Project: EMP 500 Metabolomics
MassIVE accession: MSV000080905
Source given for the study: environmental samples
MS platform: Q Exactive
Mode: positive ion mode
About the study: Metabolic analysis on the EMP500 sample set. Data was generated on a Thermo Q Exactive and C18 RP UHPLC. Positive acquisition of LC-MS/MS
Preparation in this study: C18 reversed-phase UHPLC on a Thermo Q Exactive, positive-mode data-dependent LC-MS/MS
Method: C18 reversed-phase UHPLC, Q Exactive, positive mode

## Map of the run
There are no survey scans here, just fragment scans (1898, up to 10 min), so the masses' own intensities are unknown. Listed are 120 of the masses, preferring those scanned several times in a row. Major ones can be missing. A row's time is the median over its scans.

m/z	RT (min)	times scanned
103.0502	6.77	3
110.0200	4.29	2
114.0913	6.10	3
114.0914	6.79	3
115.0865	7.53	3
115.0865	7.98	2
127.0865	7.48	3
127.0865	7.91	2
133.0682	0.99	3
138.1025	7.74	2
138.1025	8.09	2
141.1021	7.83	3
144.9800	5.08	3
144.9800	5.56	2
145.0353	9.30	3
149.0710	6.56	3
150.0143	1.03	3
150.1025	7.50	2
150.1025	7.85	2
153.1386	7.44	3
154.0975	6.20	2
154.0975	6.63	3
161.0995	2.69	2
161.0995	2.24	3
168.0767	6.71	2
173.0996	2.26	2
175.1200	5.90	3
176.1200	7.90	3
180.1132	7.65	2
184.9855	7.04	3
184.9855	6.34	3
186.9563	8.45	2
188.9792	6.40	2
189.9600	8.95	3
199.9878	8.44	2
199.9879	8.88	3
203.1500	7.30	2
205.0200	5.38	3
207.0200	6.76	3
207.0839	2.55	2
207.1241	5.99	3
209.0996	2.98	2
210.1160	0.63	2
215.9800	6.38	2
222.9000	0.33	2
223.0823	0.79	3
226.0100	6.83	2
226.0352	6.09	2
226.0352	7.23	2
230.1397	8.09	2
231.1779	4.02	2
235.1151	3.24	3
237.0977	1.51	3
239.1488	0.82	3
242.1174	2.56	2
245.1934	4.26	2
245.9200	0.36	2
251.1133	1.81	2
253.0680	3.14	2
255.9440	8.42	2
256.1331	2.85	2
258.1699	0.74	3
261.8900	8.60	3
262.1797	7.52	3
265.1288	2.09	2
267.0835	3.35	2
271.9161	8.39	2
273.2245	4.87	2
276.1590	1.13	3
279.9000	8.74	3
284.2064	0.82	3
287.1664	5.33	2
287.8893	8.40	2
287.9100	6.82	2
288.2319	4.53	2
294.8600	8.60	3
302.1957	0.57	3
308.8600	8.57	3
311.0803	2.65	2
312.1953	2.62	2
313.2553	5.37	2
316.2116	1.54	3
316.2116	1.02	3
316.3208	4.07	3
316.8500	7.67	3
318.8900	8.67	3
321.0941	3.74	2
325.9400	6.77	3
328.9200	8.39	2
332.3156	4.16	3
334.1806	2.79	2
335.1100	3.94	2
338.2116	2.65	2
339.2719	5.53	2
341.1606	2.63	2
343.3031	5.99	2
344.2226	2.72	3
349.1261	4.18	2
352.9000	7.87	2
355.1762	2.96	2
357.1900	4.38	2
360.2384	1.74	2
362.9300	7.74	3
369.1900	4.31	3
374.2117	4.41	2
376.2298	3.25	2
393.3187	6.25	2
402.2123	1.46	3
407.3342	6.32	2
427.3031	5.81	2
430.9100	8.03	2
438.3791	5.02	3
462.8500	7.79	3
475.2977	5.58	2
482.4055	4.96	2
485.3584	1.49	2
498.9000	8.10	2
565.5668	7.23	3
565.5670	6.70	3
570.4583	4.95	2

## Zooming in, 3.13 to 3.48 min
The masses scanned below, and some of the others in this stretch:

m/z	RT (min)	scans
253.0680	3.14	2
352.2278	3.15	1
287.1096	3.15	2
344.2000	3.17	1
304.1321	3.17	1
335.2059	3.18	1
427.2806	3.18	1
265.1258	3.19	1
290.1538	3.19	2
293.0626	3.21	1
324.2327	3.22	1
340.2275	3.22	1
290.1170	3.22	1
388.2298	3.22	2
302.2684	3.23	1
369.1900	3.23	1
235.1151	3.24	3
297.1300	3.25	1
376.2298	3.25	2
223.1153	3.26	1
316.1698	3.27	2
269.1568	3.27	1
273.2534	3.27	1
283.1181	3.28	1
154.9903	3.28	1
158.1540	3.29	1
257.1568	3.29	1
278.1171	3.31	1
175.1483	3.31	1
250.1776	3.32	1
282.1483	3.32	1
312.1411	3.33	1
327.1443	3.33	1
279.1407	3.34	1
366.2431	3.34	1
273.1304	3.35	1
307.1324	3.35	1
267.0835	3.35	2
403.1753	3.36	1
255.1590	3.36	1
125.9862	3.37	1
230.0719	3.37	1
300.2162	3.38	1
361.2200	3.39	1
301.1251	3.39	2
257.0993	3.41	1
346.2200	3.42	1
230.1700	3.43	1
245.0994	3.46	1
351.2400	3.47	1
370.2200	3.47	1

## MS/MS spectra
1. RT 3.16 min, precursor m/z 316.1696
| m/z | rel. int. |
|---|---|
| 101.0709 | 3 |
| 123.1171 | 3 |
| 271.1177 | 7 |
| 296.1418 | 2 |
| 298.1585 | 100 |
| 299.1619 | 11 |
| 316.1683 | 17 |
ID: Formula only (level 4): ion C22H22NO+; adduct uncertain.
Assigned peaks: 298.1585: C22H20N+; 316.1683: precursor

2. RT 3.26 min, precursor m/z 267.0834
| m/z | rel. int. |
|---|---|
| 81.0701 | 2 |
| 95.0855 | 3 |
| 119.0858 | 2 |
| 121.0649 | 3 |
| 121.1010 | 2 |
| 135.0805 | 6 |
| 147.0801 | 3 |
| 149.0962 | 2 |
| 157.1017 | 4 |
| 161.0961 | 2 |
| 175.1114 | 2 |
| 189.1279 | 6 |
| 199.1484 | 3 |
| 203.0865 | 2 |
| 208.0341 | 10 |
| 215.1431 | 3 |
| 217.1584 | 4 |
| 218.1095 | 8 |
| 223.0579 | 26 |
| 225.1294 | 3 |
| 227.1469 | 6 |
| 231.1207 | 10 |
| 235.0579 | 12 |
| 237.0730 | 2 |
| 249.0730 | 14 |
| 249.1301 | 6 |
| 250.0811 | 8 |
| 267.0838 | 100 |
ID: Neutral losses: H2O to 249.0730, CH4O to 235.0579. Ranked ion formulas (unconfirmed): C17H15OS+ 0.76. Under C17H15OS+: fragments: 249.0730 C17H13S+, 237.0730 C16H13S+, 235.0579 C16H11S+, 223.0579 C15H11S+, 203.0865 C16H11+, 147.0801 C10H11O+, 135.0805 C9H11O+, 121.0649 C8H9O+, 119.0858 C9H11+, 81.0701 C6H9+. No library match.

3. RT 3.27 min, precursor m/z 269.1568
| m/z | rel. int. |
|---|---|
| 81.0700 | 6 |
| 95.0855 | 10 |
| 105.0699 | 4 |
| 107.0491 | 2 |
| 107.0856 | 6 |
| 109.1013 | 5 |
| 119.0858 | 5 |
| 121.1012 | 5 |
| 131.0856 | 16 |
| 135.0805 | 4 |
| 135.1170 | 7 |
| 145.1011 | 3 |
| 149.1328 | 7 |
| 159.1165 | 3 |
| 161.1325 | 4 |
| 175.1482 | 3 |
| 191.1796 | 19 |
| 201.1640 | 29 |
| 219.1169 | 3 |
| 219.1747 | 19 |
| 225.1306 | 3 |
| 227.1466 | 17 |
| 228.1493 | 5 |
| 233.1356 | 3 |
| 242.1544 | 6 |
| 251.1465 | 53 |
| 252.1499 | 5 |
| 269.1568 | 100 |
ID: Ion formula probably C15H25O2S+.
Assigned peaks: 81.0700: C6H9+; 95.0855: C7H11+; 105.0699: C8H9+; 107.0491: C7H7O+; 107.0856: C8H11+; 109.1013: C8H13+; 119.0858: C9H11+; 121.1012: C9H13+; 131.0856: C10H11+; 135.0805: C9H11O+; 135.1170: C10H15+; 145.1011: C11H13+; 149.1328: C11H17+; 159.1165: C12H15+; 161.1325: C12H17+; 175.1482: C13H19+; 191.1796: C14H23+; 201.1640: C15H21+; 219.1747: C15H23O+; 225.1306: C13H21OS+; 227.1466: C13H23OS+; 233.1356: C15H21S+; 251.1465: C15H23OS+; 269.1568: precursor

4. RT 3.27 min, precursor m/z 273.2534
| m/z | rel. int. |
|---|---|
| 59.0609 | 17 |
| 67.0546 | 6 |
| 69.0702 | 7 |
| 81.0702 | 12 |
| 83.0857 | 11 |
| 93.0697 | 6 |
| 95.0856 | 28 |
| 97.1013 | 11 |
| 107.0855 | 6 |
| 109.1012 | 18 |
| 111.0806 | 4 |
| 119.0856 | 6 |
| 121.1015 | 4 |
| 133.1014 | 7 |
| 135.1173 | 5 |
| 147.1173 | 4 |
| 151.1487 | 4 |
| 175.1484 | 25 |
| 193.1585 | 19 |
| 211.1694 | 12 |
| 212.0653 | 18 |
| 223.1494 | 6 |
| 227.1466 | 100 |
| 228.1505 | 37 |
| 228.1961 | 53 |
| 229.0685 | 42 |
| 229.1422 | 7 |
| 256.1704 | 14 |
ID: Neutral losses: C2H7N to 228.1961. Small ions: 109.1012 C8H13+, 97.1013 C7H13+, 95.0856 C7H11+, 83.0857 C6H11+, 69.0702 C5H9+, 67.0546 C5H7+, 59.0609 C2H7N2+. No confident formula. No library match.

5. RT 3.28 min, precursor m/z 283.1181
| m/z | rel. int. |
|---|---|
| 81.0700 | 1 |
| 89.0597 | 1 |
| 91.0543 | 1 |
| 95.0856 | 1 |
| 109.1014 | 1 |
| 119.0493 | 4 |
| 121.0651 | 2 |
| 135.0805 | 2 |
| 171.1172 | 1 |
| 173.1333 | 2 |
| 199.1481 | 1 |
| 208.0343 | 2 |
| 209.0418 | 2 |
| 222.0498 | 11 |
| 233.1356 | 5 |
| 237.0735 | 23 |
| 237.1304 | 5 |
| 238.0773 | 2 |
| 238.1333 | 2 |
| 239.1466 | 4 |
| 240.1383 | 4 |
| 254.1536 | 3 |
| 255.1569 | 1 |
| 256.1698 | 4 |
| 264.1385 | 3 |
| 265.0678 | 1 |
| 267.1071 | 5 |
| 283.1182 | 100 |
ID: Composition C14H19O6+; not identified further. A better scan would help confirm this.

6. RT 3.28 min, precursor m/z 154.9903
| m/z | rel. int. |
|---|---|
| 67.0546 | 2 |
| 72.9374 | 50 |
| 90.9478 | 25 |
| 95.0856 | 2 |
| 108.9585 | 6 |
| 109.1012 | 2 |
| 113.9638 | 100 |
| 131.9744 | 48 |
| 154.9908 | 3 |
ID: Reads as inorganic or metal-containing ion.

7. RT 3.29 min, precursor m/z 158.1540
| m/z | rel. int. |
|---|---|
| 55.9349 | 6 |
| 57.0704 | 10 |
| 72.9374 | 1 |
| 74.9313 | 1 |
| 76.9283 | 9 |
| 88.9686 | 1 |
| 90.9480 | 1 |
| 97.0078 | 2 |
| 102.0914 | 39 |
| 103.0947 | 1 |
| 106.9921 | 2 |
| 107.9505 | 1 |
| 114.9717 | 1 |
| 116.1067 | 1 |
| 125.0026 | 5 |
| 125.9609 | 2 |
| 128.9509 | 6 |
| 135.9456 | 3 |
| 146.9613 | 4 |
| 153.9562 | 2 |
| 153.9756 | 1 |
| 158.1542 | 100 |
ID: Ion C9H20NO+, likely [M+H]+ of C9H19NO; structure open.
Assigned peaks: 57.0704: C4H9+; 102.0914: C5H12NO+; 158.1542: precursor
Chance of each structure for C9H19NO [M+H]+: 3-methyl-N-(2-methylpropyl)butanamide, CC(C)CNC(=O)CC(C)C, p=0.06; N-(2-methylpropyl)pentanamide, CCCCC(=O)NCC(C)C, p=0.06; N,N-dibutylformamide, CCCCN(C=O)CCCC, p=0.05; none of these, p=0.83

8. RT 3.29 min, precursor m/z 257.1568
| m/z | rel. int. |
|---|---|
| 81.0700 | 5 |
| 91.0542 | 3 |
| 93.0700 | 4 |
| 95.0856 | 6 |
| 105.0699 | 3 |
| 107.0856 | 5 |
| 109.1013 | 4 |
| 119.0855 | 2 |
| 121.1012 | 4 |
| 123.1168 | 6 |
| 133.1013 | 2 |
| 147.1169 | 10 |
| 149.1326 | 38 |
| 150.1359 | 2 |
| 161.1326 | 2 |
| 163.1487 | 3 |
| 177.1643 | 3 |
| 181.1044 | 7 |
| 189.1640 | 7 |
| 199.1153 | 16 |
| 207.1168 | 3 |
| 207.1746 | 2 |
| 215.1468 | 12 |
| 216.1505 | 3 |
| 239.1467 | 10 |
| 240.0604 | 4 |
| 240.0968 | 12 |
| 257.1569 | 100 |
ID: Ion formula probably C14H25O2S+.
Assigned peaks: 81.0700: C6H9+; 91.0542: C7H7+; 93.0700: C7H9+; 95.0856: C7H11+; 105.0699: C8H9+; 107.0856: C8H11+; 109.1013: C8H13+; 119.0855: C9H11+; 121.1012: C9H13+; 123.1168: C9H15+; 133.1013: C10H13+; 147.1169: C11H15+; 149.1326: C11H17+; 161.1326: C12H17+; 163.1487: C12H19+; 177.1643: C13H21+; 181.1044: C11H17S+; 189.1640: C14H21+; 199.1153: C11H19OS+; 207.1746: C14H23O+; 215.1468: C12H23OS+; 239.1467: C14H23OS+; 257.1569: precursor

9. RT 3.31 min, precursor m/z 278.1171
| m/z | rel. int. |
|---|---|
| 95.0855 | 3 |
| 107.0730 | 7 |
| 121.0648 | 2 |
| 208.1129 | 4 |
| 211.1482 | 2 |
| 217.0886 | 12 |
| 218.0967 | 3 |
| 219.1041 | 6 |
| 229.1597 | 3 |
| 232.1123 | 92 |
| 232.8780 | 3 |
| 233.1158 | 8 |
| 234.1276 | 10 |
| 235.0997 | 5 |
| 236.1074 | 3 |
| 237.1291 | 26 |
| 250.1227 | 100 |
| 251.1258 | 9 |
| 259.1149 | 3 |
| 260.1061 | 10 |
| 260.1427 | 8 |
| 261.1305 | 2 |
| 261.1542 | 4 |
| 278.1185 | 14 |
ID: Ion C18H16NO2+, likely [M+H]+ of C18H15NO2; structure open.
Assigned peaks: 217.0886: C16H11N+•; 232.1123: C17H14N+; 234.1276: C17H16N+; 250.1227: C17H16NO+; 278.1185: precursor

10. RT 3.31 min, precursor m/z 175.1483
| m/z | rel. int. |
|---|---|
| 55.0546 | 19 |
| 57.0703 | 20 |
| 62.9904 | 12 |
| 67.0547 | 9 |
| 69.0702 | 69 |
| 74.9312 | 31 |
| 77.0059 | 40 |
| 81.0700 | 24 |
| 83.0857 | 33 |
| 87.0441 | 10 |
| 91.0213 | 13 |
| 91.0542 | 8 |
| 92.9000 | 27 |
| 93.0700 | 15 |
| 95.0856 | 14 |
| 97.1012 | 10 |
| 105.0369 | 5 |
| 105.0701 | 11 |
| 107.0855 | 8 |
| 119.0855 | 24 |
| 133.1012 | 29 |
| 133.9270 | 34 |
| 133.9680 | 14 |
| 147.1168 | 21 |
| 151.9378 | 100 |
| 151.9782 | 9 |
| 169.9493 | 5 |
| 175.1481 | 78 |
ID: Ion formula probably C13H19+.
Assigned peaks: 55.0546: C4H7+; 57.0703: C4H9+; 67.0547: C5H7+; 69.0702: C5H9+; 81.0700: C6H9+; 83.0857: C6H11+; 91.0542: C7H7+; 93.0700: C7H9+; 95.0856: C7H11+; 97.1012: C7H13+; 105.0701: C8H9+; 107.0855: C8H11+; 119.0855: C9H11+; 133.1012: C10H13+; 147.1168: C11H15+; 175.1481: precursor

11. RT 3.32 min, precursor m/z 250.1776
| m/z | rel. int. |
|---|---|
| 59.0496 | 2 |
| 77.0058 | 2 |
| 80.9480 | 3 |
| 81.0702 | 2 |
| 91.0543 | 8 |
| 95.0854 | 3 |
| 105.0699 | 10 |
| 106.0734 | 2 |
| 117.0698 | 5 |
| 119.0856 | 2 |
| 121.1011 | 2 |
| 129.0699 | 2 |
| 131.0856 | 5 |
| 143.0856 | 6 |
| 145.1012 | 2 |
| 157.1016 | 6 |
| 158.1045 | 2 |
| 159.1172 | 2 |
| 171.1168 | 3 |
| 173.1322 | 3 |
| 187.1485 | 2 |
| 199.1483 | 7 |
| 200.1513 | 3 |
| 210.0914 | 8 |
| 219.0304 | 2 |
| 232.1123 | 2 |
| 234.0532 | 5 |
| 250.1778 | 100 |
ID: Composition C13H25NNaO2+; not identified further. Another ion of the same compound would help confirm this.

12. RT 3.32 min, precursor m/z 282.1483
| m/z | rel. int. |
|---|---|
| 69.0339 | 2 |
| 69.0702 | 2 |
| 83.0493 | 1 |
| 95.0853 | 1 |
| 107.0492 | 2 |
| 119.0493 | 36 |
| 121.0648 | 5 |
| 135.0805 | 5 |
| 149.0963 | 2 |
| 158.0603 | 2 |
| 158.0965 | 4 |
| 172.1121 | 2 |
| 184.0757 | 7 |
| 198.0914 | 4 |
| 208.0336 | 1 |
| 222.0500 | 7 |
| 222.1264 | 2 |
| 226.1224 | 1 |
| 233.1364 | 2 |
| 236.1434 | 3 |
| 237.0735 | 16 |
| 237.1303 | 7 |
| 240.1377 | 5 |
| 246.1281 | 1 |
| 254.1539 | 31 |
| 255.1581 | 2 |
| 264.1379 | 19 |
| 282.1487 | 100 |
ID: Ion formula probably C18H20NO2+.
Assigned peaks: 69.0339: C4H5O+; 69.0702: C5H9+; 83.0493: C5H7O+; 107.0492: C7H7O+; 119.0493: C8H7O+; 121.0648: C8H9O+; 135.0805: C9H11O+; 149.0963: C10H13O+; 158.0603: C10H8NO+; 158.0965: C11H12N+; 172.1121: C12H14N+; 184.0757: C12H10NO+; 198.0914: C13H12NO+; 236.1434: C17H18N+; 240.1377: C16H18NO+; 254.1539: C17H20NO+; 264.1379: C18H18NO+; 282.1487: precursor

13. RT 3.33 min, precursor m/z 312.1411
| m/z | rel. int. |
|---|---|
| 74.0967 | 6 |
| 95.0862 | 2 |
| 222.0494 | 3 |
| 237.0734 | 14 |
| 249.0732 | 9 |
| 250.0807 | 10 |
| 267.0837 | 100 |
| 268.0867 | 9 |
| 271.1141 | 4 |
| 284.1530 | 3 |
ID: Neutral losses: C2H7N to 267.0837. Ranked ion formulas (unconfirmed): C19H22NOS+ 0.77. The first would be C19H21NOS as [M+H]+. Under C19H22NOS+: assigned product ions: 267.0837 C17H15OS+, 249.0732 C17H13S+, 237.0734 C16H13S+, 74.0967 C4H12N+. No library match.

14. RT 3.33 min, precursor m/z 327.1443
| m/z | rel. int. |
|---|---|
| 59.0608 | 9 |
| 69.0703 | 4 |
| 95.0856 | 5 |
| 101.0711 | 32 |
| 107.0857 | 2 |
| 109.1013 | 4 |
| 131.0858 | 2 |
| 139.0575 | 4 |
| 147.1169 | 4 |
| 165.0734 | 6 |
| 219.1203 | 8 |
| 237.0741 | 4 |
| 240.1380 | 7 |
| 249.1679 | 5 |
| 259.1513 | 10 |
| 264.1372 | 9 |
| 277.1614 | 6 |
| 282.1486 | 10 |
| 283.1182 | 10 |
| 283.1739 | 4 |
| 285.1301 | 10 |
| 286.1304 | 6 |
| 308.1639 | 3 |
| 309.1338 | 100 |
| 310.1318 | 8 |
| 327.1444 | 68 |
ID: Neutral losses: H2O to 309.1338. Small ions: 101.0711 C4H9N2O+, 59.0608 C2H7N2+. Ranked ion formulas (unconfirmed): C17H19N4O3+ 0.10. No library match.

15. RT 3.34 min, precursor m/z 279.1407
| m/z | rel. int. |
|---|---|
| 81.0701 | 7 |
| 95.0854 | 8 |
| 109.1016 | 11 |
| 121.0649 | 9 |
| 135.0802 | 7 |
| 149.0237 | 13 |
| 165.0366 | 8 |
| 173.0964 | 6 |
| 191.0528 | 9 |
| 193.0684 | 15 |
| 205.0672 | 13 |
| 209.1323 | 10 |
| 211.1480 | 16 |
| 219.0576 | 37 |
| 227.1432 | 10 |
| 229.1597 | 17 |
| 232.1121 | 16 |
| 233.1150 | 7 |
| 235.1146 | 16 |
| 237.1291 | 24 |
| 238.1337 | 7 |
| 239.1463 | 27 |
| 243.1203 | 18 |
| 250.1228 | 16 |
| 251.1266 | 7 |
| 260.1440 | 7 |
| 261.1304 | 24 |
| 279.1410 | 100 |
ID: Neutral losses: H2O to 261.1304, 2 H2O to 243.1203. Small ions: 121.0649 C8H9O+, 109.1016 C8H13+, 95.0854 C7H11+, 81.0701 C6H9+. No confident formula. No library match.

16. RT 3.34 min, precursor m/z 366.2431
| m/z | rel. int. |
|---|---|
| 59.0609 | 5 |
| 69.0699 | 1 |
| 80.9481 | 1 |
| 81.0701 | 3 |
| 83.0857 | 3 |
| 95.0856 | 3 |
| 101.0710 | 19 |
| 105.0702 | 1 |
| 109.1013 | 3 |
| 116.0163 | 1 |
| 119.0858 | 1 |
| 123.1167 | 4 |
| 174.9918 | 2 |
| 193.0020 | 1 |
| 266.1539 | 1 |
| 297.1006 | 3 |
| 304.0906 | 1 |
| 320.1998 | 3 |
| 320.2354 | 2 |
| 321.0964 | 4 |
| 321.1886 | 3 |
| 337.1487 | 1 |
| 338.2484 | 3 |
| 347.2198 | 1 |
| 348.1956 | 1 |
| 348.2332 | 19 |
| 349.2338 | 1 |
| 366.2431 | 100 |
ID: Ion formula probably C24H32NO2+.
Assigned peaks: 69.0699: C5H9+; 81.0701: C6H9+; 83.0857: C6H11+; 95.0856: C7H11+; 105.0702: C8H9+; 109.1013: C8H13+; 119.0858: C9H11+; 123.1167: C9H15+; 266.1539: C18H20NO+; 338.2484: C23H32NO+; 348.2332: C24H30NO+; 366.2431: precursor
Chance of each structure for C24H31NO2 [M+H]+: CC12CCC(O)CC1=CCC1C2CCC2(C)C(c3ccc[n+]([O-])c3)=CCC12, p=0.13; CC12CCC3C(CC4OC45CC(O)CCC35C)C1CC=C2c1cccnc1, p=0.11; none of these, p=0.76

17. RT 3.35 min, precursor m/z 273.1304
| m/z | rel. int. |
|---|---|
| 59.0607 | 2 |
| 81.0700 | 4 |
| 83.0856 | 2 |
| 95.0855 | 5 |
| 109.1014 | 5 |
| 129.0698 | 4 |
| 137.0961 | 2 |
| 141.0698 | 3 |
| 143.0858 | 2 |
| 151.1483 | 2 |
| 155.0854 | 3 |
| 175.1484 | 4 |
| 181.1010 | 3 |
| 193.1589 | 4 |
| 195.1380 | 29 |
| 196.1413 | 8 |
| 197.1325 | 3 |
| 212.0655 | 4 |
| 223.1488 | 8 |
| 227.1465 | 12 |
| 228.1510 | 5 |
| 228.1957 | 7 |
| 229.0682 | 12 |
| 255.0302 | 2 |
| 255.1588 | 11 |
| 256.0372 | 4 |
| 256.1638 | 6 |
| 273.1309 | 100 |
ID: Small ions: 155.0854 C12H11+, 143.0858 C11H11+, 141.0698 C11H9+, 137.0961 C9H13O+, 129.0698 C10H9+, 109.1014 C8H13+, 95.0855 C7H11+, 83.0856 C6H11+, 81.0700 C6H9+, 59.0607 C2H7N2+. No confident formula. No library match.

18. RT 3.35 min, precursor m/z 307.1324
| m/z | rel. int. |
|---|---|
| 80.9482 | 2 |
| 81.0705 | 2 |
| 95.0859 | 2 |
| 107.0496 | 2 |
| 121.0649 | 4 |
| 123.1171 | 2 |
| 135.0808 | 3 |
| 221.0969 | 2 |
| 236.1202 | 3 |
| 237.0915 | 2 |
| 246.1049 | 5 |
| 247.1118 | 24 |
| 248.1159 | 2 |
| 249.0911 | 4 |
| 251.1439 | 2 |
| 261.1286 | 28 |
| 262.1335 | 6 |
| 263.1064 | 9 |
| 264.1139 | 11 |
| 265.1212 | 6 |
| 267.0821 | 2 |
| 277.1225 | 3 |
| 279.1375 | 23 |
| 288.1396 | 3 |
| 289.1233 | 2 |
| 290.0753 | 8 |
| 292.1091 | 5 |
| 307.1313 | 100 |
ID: Composition C20H19O3+; not identified further.
Assigned peaks: 81.0705: C6H9+; 95.0859: C7H11+; 107.0496: C7H7O+; 121.0649: C8H9O+; 135.0808: C9H11O+; 221.0969: C16H13O+; 236.1202: C17H16O+•; 237.0915: C16H13O2+; 246.1049: C18H14O+•; 247.1118: C18H15O+; 249.0911: C17H13O2+; 251.1439: C18H19O+; 261.1286: C19H17O+; 263.1064: C18H15O2+; 264.1139: C18H16O2+•; 277.1225: C19H17O2+; 279.1375: C19H19O2+; 289.1233: C20H17O2+; 292.1091: C19H16O3+•; 307.1313: precursor

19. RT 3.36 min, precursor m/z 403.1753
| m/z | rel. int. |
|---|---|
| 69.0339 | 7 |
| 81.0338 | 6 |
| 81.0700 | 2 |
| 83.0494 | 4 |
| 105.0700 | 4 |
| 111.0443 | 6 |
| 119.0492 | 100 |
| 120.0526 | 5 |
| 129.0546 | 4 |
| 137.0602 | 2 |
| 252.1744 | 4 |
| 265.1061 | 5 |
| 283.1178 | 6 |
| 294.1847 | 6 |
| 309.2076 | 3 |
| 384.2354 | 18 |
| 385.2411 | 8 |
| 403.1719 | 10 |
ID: Ion C22H27O7+, likely [M+H]+ of C22H26O7; structure open. Class: Benzene and substituted derivatives.
Assigned peaks: 69.0339: C4H5O+; 81.0338: C5H5O+; 83.0494: C5H7O+; 105.0700: C8H9+; 111.0443: C6H7O2+; 119.0492: C8H7O+; 129.0546: C6H9O3+; 283.1178: C14H19O6+; 403.1719: precursor

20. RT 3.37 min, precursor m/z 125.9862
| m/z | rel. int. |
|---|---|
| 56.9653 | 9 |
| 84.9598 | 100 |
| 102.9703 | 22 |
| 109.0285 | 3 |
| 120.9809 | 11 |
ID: Probably not a sample metabolite as such: calcium adduct ion, CaC3H4NO2+.

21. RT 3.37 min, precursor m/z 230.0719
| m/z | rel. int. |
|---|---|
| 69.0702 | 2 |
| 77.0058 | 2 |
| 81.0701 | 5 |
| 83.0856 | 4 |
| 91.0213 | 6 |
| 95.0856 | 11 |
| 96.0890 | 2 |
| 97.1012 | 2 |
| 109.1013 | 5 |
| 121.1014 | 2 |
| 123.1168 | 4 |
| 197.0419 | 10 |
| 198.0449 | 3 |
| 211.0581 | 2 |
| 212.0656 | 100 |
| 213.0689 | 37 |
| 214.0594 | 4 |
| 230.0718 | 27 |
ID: No confident formula. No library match.

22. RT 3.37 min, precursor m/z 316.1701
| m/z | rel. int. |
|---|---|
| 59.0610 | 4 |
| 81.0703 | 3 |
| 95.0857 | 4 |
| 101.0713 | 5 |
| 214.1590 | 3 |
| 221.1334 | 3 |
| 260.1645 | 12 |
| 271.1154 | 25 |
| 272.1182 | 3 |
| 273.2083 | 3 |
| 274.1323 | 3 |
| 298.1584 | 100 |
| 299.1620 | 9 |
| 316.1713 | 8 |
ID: Ranked ion formulas (unconfirmed): C22H22NO+ 0.85. The first would be C22H21NO as [M+H]+. Under C22H22NO+: fragments: 298.1584 C22H20N+, 95.0857 C7H11+. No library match.

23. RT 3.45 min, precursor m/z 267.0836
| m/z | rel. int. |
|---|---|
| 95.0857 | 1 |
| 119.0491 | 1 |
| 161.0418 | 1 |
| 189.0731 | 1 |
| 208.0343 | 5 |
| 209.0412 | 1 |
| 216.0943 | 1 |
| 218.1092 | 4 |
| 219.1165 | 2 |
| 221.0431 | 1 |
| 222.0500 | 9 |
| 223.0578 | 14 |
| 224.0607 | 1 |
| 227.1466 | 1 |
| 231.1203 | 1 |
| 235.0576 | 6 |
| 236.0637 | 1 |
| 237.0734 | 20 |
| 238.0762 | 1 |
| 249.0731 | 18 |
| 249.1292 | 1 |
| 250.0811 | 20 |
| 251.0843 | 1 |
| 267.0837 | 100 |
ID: Neutral losses: H2O to 249.0731, CH2O to 237.0734, CH4O to 235.0576. Ranked ion formulas (unconfirmed): C17H15OS+ 0.54; C11H16NaO6+ 0.14. Under C17H15OS+: peaks explained: 249.0731 C17H13S+, 237.0734 C16H13S+, 235.0576 C16H11S+, 223.0578 C15H11S+, 219.1165 C17H15+, 209.0412 C14H9S+, 119.0491 C8H7O+. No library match.

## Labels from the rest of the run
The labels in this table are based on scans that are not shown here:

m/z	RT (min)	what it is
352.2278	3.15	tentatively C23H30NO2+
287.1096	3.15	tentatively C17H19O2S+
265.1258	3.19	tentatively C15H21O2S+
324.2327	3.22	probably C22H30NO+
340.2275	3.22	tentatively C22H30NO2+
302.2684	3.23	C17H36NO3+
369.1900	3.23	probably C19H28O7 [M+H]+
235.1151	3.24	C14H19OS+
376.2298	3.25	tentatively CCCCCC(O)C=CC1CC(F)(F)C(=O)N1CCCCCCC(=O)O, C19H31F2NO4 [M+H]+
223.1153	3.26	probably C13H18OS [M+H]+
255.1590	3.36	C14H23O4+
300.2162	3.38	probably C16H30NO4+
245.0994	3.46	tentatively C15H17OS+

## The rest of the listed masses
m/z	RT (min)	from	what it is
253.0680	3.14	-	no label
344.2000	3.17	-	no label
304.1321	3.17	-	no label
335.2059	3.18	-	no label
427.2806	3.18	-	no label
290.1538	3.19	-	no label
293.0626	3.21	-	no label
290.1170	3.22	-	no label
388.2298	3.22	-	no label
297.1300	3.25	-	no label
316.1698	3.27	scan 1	C22H22NO+
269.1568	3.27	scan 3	tentatively C15H25O2S+
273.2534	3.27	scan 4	no label
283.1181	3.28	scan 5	probably C14H19O6+
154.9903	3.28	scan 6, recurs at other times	probably an inorganic or metal-containing ion (perhaps background, or a peak's tail)
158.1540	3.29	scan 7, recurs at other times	probably C9H19NO [M+H]+ (perhaps background, or a peak's tail)
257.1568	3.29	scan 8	tentatively C14H25O2S+
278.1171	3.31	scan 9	probably C18H15NO2 [M+H]+
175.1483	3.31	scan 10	tentatively C13H19+
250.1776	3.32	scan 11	probably C13H25NNaO2+
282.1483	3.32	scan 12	tentatively C18H20NO2+
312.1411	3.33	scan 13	no label
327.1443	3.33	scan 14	no label
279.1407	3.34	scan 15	no label
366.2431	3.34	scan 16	tentatively C24H32NO2+
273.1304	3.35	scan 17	no label
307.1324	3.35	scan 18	C20H19O3+
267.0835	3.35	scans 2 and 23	no label
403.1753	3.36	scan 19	probably C22H26O7 [M+H]+
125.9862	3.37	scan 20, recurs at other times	probably a calcium adduct ion (perhaps background, or a peak's tail)
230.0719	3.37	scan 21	no label
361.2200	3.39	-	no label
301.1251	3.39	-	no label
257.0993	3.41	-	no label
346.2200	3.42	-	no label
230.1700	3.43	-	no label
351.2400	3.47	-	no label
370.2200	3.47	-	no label